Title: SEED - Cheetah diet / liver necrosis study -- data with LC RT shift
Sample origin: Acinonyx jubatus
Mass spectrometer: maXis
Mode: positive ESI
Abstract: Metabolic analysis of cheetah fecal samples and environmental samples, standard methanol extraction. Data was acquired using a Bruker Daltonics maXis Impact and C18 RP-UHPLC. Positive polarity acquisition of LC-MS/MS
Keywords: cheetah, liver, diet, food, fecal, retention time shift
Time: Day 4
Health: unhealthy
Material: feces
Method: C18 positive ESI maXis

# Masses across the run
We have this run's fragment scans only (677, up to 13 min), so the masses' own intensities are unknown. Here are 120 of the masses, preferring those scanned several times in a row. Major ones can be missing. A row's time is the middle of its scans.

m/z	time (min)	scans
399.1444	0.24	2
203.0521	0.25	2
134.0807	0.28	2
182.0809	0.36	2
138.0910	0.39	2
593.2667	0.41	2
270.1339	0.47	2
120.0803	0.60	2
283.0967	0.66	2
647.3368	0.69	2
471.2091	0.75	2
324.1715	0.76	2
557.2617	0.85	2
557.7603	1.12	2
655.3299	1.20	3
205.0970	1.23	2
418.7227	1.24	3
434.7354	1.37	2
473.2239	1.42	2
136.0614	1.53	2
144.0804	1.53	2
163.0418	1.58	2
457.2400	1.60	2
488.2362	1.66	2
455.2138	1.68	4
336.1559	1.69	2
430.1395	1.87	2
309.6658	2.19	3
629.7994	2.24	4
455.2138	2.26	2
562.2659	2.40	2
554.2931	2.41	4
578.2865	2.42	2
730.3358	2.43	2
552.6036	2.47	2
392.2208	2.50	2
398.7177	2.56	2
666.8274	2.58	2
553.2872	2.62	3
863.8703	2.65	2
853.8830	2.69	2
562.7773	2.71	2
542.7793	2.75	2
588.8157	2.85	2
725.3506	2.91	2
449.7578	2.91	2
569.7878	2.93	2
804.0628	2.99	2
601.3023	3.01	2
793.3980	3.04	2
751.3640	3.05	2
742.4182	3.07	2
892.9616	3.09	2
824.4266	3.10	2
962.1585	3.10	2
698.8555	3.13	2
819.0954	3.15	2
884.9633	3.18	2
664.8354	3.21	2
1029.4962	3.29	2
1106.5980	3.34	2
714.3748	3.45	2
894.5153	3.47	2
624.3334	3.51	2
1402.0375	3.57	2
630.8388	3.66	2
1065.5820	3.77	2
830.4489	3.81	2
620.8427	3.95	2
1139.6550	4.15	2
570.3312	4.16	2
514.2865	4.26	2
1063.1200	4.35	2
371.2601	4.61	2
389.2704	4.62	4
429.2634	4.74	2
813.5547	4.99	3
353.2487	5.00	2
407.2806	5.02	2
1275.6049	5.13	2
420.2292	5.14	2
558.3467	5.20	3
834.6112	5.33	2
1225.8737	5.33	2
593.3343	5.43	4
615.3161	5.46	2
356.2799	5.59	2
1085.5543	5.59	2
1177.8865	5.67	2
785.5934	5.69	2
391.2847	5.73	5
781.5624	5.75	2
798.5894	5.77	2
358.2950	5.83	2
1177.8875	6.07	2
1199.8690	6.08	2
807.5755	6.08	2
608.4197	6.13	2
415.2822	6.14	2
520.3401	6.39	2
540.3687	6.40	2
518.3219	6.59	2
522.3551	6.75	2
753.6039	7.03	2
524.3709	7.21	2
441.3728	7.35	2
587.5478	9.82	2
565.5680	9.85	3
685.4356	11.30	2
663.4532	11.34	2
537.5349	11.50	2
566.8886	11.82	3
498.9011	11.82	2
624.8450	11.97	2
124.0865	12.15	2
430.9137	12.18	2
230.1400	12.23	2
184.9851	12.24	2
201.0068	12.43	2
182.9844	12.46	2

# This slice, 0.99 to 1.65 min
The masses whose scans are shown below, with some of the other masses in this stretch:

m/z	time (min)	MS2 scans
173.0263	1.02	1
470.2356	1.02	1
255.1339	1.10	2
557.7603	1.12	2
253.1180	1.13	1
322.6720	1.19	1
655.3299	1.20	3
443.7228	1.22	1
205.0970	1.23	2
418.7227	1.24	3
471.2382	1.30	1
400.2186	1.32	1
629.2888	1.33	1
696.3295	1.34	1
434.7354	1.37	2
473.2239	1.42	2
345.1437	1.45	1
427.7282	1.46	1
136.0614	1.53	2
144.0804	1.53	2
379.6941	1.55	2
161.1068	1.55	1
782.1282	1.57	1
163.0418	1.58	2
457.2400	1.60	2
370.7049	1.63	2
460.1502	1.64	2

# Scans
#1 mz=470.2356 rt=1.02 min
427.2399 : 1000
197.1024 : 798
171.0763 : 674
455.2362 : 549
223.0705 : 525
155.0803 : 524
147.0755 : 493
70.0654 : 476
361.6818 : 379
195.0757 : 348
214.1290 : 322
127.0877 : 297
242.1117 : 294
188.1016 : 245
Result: Fragments with one fitting formula: 70.0654 C4H8N+. Formula: undetermined. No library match.

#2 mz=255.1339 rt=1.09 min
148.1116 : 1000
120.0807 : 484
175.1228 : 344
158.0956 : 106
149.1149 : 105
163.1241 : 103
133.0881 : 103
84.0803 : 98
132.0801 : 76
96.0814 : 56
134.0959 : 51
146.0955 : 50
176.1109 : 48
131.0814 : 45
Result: Ion C12H19N2O4+, likely [M+H]+ of C12H18N2O4; structure open. Confidence 0.89.
Peak assignments: m/z 84.0803 C5H10N+ (loss of C7H9NO4); m/z 96.0814 C6H10N+ (loss of C6H9NO4); m/z 120.0807 C8H10N+ (loss of C4H9NO4); m/z 131.0814 C5H11N2O2+ (loss of C7H8O2); m/z 132.0801 C9H10N+ (loss of C3H9NO4); m/z 134.0959 C9H12N+ (loss of C3H7NO4); m/z 146.0955 C10H12N+ (loss of C2H7NO4); m/z 148.1116 C10H14N+ (loss of C2H5NO4); m/z 158.0956 C11H12N+; m/z 163.1241 C10H15N2+ (loss of C2H4O4); m/z 175.1228 C11H15N2+ (loss of CH4O4)

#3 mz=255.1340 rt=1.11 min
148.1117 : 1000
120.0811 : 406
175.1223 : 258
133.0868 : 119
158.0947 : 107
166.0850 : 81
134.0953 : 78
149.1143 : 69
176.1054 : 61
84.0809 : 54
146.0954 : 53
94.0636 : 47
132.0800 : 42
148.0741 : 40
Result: Ion C12H19N2O4+, likely [M+H]+ of C12H18N2O4; structure open. Confidence 0.90.
Peak assignments: m/z 84.0809 C5H10N+ (loss of C7H9NO4); m/z 94.0636 C6H8N+ (loss of C6H11NO4); m/z 120.0811 C8H10N+ (loss of C4H9NO4); m/z 132.0800 C9H10N+ (loss of C3H9NO4); m/z 133.0868 C6H13O3+ (loss of C6H6N2O); m/z 134.0953 C9H12N+ (loss of C3H7NO4); m/z 146.0954 C10H12N+ (loss of C2H7NO4); m/z 148.1117 C10H14N+ (loss of C2H5NO4); m/z 158.0947 C11H12N+; m/z 166.0850 C9H12NO2+ (loss of C3H7NO2); m/z 175.1223 C11H15N2+ (loss of CH4O4); m/z 176.1054 C11H14NO+ (loss of CH5NO3)

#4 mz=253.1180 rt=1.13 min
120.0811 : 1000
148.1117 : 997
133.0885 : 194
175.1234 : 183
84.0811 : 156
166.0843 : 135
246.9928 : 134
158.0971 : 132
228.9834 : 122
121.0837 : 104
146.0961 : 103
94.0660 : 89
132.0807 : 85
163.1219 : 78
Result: Tentative composition C12H17N2O4+. Confidence 0.59.
Peak assignments: m/z 84.0811 C5H10N+ (loss of C7H7NO4); m/z 94.0660 C6H8N+ (loss of C6H9NO4); m/z 120.0811 C8H10N+ (loss of C4H7NO4); m/z 132.0807 C9H10N+ (loss of C3H7NO4); m/z 146.0961 C10H12N+ (loss of C2H5NO4); m/z 148.1117 C10H14N+ (loss of C2H3NO4); m/z 158.0971 C11H12N+ (loss of CH5NO4); m/z 163.1219 C10H15N2+ (loss of C2H2O4); m/z 166.0843 C9H12NO2+ (loss of C3H5NO2); m/z 175.1234 C11H15N2+ (loss of CH2O4)

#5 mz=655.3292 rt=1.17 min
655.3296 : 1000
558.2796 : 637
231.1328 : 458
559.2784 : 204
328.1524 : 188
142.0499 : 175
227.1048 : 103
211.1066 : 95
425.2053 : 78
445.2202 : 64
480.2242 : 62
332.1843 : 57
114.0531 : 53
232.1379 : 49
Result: Ion C29H47N6O11+, likely [M+H]+ of C29H46N6O11; structure open. Confidence 0.94. Class: Carboxylic acids and derivatives.
Peak assignments: m/z 142.0499 C6H8NO3+; m/z 211.1066 C10H15N2O3+; m/z 558.2796 C24H40N5O10+ (loss of C5H7NO); m/z 559.2784 C28H39N4O8+; m/z 655.3296 C29H47N6O11+ (precursor)
Candidates for C29H46N6O11 [M+H]+, with the chance of each: CC(C)C(NC(=O)C1CC(O)CN1C(=O)C(NC(=O)C1CC(O)CN1C(=O)C1CC(O)CN1C(=O)C1CCCN1)C(C)O)C(=O)O (in silico), p=0.16; none of these, p=0.84

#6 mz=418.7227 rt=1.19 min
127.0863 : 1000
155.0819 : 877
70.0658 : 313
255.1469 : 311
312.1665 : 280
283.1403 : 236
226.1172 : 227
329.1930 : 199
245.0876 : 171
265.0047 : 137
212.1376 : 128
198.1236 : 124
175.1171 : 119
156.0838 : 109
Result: Fragments with one fitting formula: 70.0658 C4H8N+. Formula: undetermined. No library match.

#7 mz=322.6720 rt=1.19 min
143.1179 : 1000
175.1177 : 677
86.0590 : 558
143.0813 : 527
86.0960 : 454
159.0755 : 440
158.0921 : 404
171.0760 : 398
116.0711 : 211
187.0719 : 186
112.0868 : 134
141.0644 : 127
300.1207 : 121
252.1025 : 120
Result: Fragments with one fitting formula: 116.0711 C5H10NO2+, 86.0960 C5H12N+, 86.0590 C4H8NO+. Formula: undetermined. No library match.

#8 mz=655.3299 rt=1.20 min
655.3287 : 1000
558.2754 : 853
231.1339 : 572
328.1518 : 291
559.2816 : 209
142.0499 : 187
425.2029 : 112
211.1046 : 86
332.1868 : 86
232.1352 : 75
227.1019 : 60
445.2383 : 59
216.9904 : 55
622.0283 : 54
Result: Ion C29H47N6O11+, likely [M+H]+ of C29H46N6O11; structure open. Confidence 0.93. Class: Carboxylic acids and derivatives.
Peak assignments: m/z 142.0499 C6H8NO3+; m/z 211.1046 C5H15N4O5+; m/z 558.2754 C24H40N5O10+ (loss of C5H7NO); m/z 655.3287 C29H47N6O11+ (precursor)
Candidates for C29H46N6O11 [M+H]+, with the chance of each: CC(C)C(NC(=O)C1CC(O)CN1C(=O)C(NC(=O)C1CC(O)CN1C(=O)C1CC(O)CN1C(=O)C1CCCN1)C(C)O)C(=O)O (in silico), p=0.16; none of these, p=0.84

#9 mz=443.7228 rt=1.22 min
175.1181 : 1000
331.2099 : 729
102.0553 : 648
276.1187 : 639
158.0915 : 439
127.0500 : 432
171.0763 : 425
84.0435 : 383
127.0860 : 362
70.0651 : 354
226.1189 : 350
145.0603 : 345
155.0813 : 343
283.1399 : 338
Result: Fragments with one fitting formula: 102.0553 C4H8NO2+, 70.0651 C4H8N+. Formula: undetermined. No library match.

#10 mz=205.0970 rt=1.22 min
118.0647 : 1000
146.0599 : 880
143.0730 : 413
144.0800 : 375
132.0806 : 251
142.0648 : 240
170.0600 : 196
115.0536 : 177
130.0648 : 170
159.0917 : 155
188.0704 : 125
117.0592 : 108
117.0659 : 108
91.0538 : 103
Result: [M+H]+ of Tryptophan (C11H12N2O2); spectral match. NC(Cc1c[nH]c2ccccc12)C(=O)O. Compound class: Organoheterocyclic compounds / Indoles and derivatives.
Peak assignments: m/z 91.0538 C7H7+ (loss of C4H6N2O2); m/z 115.0536 C9H7+ (loss of C2H6N2O2); m/z 117.0659 C4H9N2O2+ (loss of C7H4); m/z 118.0647 C8H8N+ (*c1c[nH]c2ccccc12); m/z 130.0648 C9H8N+ indolylmethyl (quinolinium); m/z 132.0806 C9H10N+ (*Cc1c[nH]c2ccccc12); m/z 142.0648 C10H8N+ (loss of CH5NO2); m/z 144.0800 C10H10N+ (loss of CH3NO2); m/z 146.0599 C9H8NO+ (loss of C2H5NO); m/z 159.0917 C10H11N2+ tryptophan immonium; m/z 170.0600 C11H8NO+ (loss of H2O + NH3); m/z 188.0704 C11H10NO2+ (loss of NH3)

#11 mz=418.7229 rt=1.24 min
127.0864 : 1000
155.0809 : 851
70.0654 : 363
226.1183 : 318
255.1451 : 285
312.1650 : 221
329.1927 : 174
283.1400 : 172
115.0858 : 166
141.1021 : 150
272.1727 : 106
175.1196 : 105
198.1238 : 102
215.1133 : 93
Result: Fragments with one fitting formula: 115.0858 C5H11N2O+, 70.0654 C4H8N+. Formula: undetermined. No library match.

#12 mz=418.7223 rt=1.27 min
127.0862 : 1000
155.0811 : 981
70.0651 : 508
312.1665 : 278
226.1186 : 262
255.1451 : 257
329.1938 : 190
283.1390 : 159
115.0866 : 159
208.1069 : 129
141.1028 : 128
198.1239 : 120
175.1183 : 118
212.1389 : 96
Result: Fragments with one fitting formula: 115.0866 C5H11N2O+, 70.0651 C4H8N+. Formula: undetermined. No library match.

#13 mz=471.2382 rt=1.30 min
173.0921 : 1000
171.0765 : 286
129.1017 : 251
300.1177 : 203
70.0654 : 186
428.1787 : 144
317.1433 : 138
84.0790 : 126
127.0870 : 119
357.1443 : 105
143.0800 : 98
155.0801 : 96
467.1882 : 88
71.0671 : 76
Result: Fragments with one fitting formula: 84.0790 C5H10N+, 70.0654 C4H8N+. Formula: undetermined. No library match.

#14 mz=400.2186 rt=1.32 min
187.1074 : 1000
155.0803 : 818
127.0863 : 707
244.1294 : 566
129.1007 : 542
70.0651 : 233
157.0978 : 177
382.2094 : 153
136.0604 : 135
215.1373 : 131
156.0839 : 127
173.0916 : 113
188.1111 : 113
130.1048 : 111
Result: Ion C17H30N5O6+, likely [M+H]+ of C17H29N5O6; structure open. Confidence 0.86. Class: Polypeptides.
Peak assignments: m/z 70.0651 C4H8N+; m/z 127.0863 C6H11N2O+; m/z 157.0978 C7H13N2O2+; m/z 173.0916 C7H13N2O3+; m/z 187.1074 C8H15N2O3+; m/z 244.1294 C10H18N3O4+ (loss of C7H12N2O2); m/z 382.2094 C17H28N5O5+ (loss of H2O)

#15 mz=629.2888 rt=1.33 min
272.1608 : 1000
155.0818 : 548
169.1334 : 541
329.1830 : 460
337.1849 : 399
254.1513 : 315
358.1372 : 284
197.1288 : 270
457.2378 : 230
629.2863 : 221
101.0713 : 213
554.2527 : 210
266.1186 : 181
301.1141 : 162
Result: Ion C25H41N8O11+, likely [M+H]+ of C25H40N8O11; structure open. Confidence 0.79.
Peak assignments: m/z 101.0713 C4H9N2O+; m/z 169.1334 C9H17N2O+; m/z 197.1288 C10H17N2O2+; m/z 554.2527 C23H36N7O9+ (loss of C2H5NO2); m/z 629.2863 C25H41N8O11+ (precursor)
Candidates for C25H40N8O11 [M+H]+, with the chance of each: CC(C)C(NC(=O)C1CCCN1C(=O)CNC(=O)C(CCC(N)=O)NC(=O)C(CC(=O)O)NC(=O)CN)C(=O)NCC(=O)O (in silico), p=0.17; none of these, p=0.83

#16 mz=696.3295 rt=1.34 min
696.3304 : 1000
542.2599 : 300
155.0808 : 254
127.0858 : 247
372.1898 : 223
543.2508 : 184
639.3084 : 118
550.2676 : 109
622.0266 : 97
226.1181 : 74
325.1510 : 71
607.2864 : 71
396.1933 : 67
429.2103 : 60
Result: Mass differences fit C6H10O4 to 550.2676. Formula candidates: C40H46N3O8+, score 0.10. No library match.

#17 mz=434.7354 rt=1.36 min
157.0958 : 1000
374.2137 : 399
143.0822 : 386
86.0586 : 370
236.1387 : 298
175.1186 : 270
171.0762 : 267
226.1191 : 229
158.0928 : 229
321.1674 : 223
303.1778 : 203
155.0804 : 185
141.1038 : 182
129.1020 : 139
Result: Fragments with one fitting formula: 141.1038 C7H13N2O+, 86.0586 C4H8NO+. Formula: undetermined. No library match.

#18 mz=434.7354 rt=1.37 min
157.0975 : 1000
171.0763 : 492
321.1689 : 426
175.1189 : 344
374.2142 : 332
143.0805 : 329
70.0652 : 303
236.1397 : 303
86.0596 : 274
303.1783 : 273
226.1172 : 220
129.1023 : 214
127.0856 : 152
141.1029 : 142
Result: Fragments with one fitting formula: 86.0596 C4H8NO+, 70.0652 C4H8N+. Formula: undetermined. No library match.

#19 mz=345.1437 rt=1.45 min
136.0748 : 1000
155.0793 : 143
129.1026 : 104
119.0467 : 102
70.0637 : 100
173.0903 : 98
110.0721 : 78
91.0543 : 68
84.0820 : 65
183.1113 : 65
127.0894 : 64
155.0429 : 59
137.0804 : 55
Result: Likely Tyr-Tyr, NC(Cc1ccc(O)cc1)C(=O)NC(Cc1ccc(O)cc1)C(=O)O or a close isomer (C18H20N2O5, [M+H]+). Confidence 0.84. Class: Carboxylic acids and derivatives.
Peak assignments: m/z 70.0637 C4H8N+; m/z 84.0820 C5H10N+; m/z 91.0543 C7H7+; m/z 119.0467 C3H7N2O3+; m/z 129.1026 C6H13N2O+; m/z 136.0748 C8H10NO+; m/z 173.0903 C7H13N2O3+ (loss of C11H8O2); m/z 183.1113 C9H15N2O2+ (loss of C9H6O3)
Candidates for C18H20N2O5 [M+H]+, with the chance of each: Tyr-Tyr, NC(Cc1ccc(O)cc1)C(=O)NC(Cc1ccc(O)cc1)C(=O)O, p=0.33; none of these, p=0.67

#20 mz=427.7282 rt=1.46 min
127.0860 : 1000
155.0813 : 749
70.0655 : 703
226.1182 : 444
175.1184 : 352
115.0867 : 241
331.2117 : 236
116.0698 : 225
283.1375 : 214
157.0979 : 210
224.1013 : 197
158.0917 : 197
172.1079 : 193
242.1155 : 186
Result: Fragments with one fitting formula: 116.0698 C5H10NO2+, 115.0867 C5H11N2O+, 70.0655 C4H8N+. Formula: undetermined. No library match.

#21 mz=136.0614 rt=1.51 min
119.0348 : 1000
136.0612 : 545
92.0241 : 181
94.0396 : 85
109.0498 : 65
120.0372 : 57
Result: [M+H]+ of Adenine (C5H5N5); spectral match. Nc1ncnc2[nH]cnc12. (Organoheterocyclic compounds > Imidazopyrimidines).
Peak assignments: m/z 92.0241 C4H2N3+ (loss of CH4N2); m/z 94.0396 C4H4N3+ (loss of CH2N2); m/z 109.0498 C4H5N4+ (loss of HCN); m/z 119.0348 C5H3N4+ (loss of NH3); m/z 136.0612 C5H6N5+ (precursor)

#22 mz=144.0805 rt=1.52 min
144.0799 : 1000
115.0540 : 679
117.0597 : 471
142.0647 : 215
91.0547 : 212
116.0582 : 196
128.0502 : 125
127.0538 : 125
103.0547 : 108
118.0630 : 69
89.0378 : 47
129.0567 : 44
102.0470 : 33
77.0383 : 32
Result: Composition C10H10N+; not identified further. Confidence 1.00. Class: Indoles and derivatives.
Peak assignments: m/z 77.0383 C6H5+ (loss of C4H5N); m/z 89.0378 C7H5+ (loss of C3H5N); m/z 91.0547 C7H7+ (loss of C3H3N); m/z 103.0547 C8H7+ (loss of C2H3N); m/z 115.0540 C9H7+ (loss of CH3N); m/z 127.0538 C10H7+ (loss of NH3); m/z 128.0502 C9H6N+ (loss of CH4); m/z 144.0799 C10H10N+ (precursor)

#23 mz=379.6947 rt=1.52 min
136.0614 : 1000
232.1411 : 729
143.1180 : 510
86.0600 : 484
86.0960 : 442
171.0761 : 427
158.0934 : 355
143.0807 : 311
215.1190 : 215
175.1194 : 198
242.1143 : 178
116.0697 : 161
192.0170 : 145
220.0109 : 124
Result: Fragments with one fitting formula: 116.0697 C5H10NO2+, 86.0960 C5H12N+, 86.0600 C4H8NO+. Formula: undetermined. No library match.

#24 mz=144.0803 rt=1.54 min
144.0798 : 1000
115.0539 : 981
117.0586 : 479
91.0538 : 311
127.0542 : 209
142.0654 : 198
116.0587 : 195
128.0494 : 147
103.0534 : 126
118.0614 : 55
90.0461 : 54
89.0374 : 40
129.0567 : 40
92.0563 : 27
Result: Composition C10H10N+; not identified further. Confidence 1.00. Class: Indoles and derivatives.
Peak assignments: m/z 89.0374 C7H5+ (loss of C3H5N); m/z 91.0538 C7H7+ (loss of C3H3N); m/z 103.0534 C8H7+ (loss of C2H3N); m/z 115.0539 C9H7+ (loss of CH3N); m/z 127.0542 C10H7+ (loss of NH3); m/z 128.0494 C9H6N+ (loss of CH4); m/z 144.0798 C10H10N+ (precursor)

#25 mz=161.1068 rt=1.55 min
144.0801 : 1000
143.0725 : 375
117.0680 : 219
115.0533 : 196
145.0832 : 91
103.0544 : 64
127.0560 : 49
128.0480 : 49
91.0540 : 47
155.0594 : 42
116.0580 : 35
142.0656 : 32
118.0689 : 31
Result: [M+H]+ of C10H12N2, probably Tryptamine, NCCc1c[nH]c2ccccc12. Confidence 0.73. Class: Indoles and derivatives. A better scan would help confirm this.
Peak assignments: m/z 91.0540 C7H7+ (loss of C3H6N2); m/z 103.0544 C8H7+ (loss of C2H6N2); m/z 115.0533 C9H7+ (loss of CH6N2); m/z 117.0680 C9H9+ (loss of CH4N2); m/z 144.0801 C10H10N+ (loss of NH3)
Candidates for C10H12N2 [M+H]+, with the chance of each: Tryptamine, NCCc1c[nH]c2ccccc12, p=0.73; none of these, p=0.27

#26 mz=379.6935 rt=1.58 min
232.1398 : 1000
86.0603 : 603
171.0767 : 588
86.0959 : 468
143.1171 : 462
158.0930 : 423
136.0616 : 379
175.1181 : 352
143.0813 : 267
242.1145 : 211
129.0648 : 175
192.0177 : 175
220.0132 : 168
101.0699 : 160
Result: Fragments with one fitting formula: 101.0699 C4H9N2O+, 86.0959 C5H12N+, 86.0603 C4H8NO+. Formula: undetermined. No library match.

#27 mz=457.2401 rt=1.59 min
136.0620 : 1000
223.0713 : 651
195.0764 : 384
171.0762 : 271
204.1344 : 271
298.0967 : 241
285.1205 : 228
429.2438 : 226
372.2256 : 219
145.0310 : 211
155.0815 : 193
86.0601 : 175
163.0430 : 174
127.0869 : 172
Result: Mass differences fit CO to 429.2438. Fragments with one fitting formula: 86.0601 C4H8NO+. Formula: undetermined. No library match.

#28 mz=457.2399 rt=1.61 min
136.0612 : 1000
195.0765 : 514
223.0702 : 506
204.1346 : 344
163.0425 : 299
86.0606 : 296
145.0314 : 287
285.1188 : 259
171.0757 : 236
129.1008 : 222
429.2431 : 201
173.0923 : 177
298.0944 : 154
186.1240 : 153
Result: Mass differences fit CO to 429.2431. Fragments with one fitting formula: 86.0606 C4H8NO+. Formula: undetermined. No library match.

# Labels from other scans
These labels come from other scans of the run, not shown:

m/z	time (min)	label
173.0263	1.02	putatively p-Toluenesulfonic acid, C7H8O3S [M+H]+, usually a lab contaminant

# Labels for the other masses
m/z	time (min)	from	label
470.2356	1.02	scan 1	no label
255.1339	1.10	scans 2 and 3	probably C12H18N2O4 [M+H]+
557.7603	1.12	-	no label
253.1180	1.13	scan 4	tentatively C12H17N2O4+
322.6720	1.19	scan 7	no label
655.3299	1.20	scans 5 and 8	probably C29H46N6O11 [M+H]+
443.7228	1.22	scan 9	no label
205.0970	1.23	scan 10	putatively Tryptophan, C11H12N2O2 [M+H]+
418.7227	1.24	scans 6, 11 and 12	no label
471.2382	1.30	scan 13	no label
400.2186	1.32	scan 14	probably C17H29N5O6 [M+H]+
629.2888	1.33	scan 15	probably C25H40N8O11 [M+H]+
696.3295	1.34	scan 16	no label
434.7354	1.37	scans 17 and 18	no label
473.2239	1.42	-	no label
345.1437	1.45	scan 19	likely Tyr-Tyr or an isomer, C18H20N2O5 [M+H]+
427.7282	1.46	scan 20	no label
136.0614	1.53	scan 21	putatively Adenine, C5H5N5 [M+H]+
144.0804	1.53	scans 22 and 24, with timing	probably [M+H-NH3]+ of the molecule that gives 161.1068 (likely Tryptamine)
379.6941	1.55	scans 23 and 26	no label
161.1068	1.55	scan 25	likely Tryptamine, C10H12N2 [M+H]+
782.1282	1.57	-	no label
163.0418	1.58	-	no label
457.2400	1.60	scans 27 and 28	no label
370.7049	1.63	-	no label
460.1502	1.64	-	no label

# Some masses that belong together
- At 1.55 min, 2 masses probably come from one molecule, likely Tryptamine (C10H12N2): 161.1068 [M+H]+ and 144.0804 [M+H-NH3]+.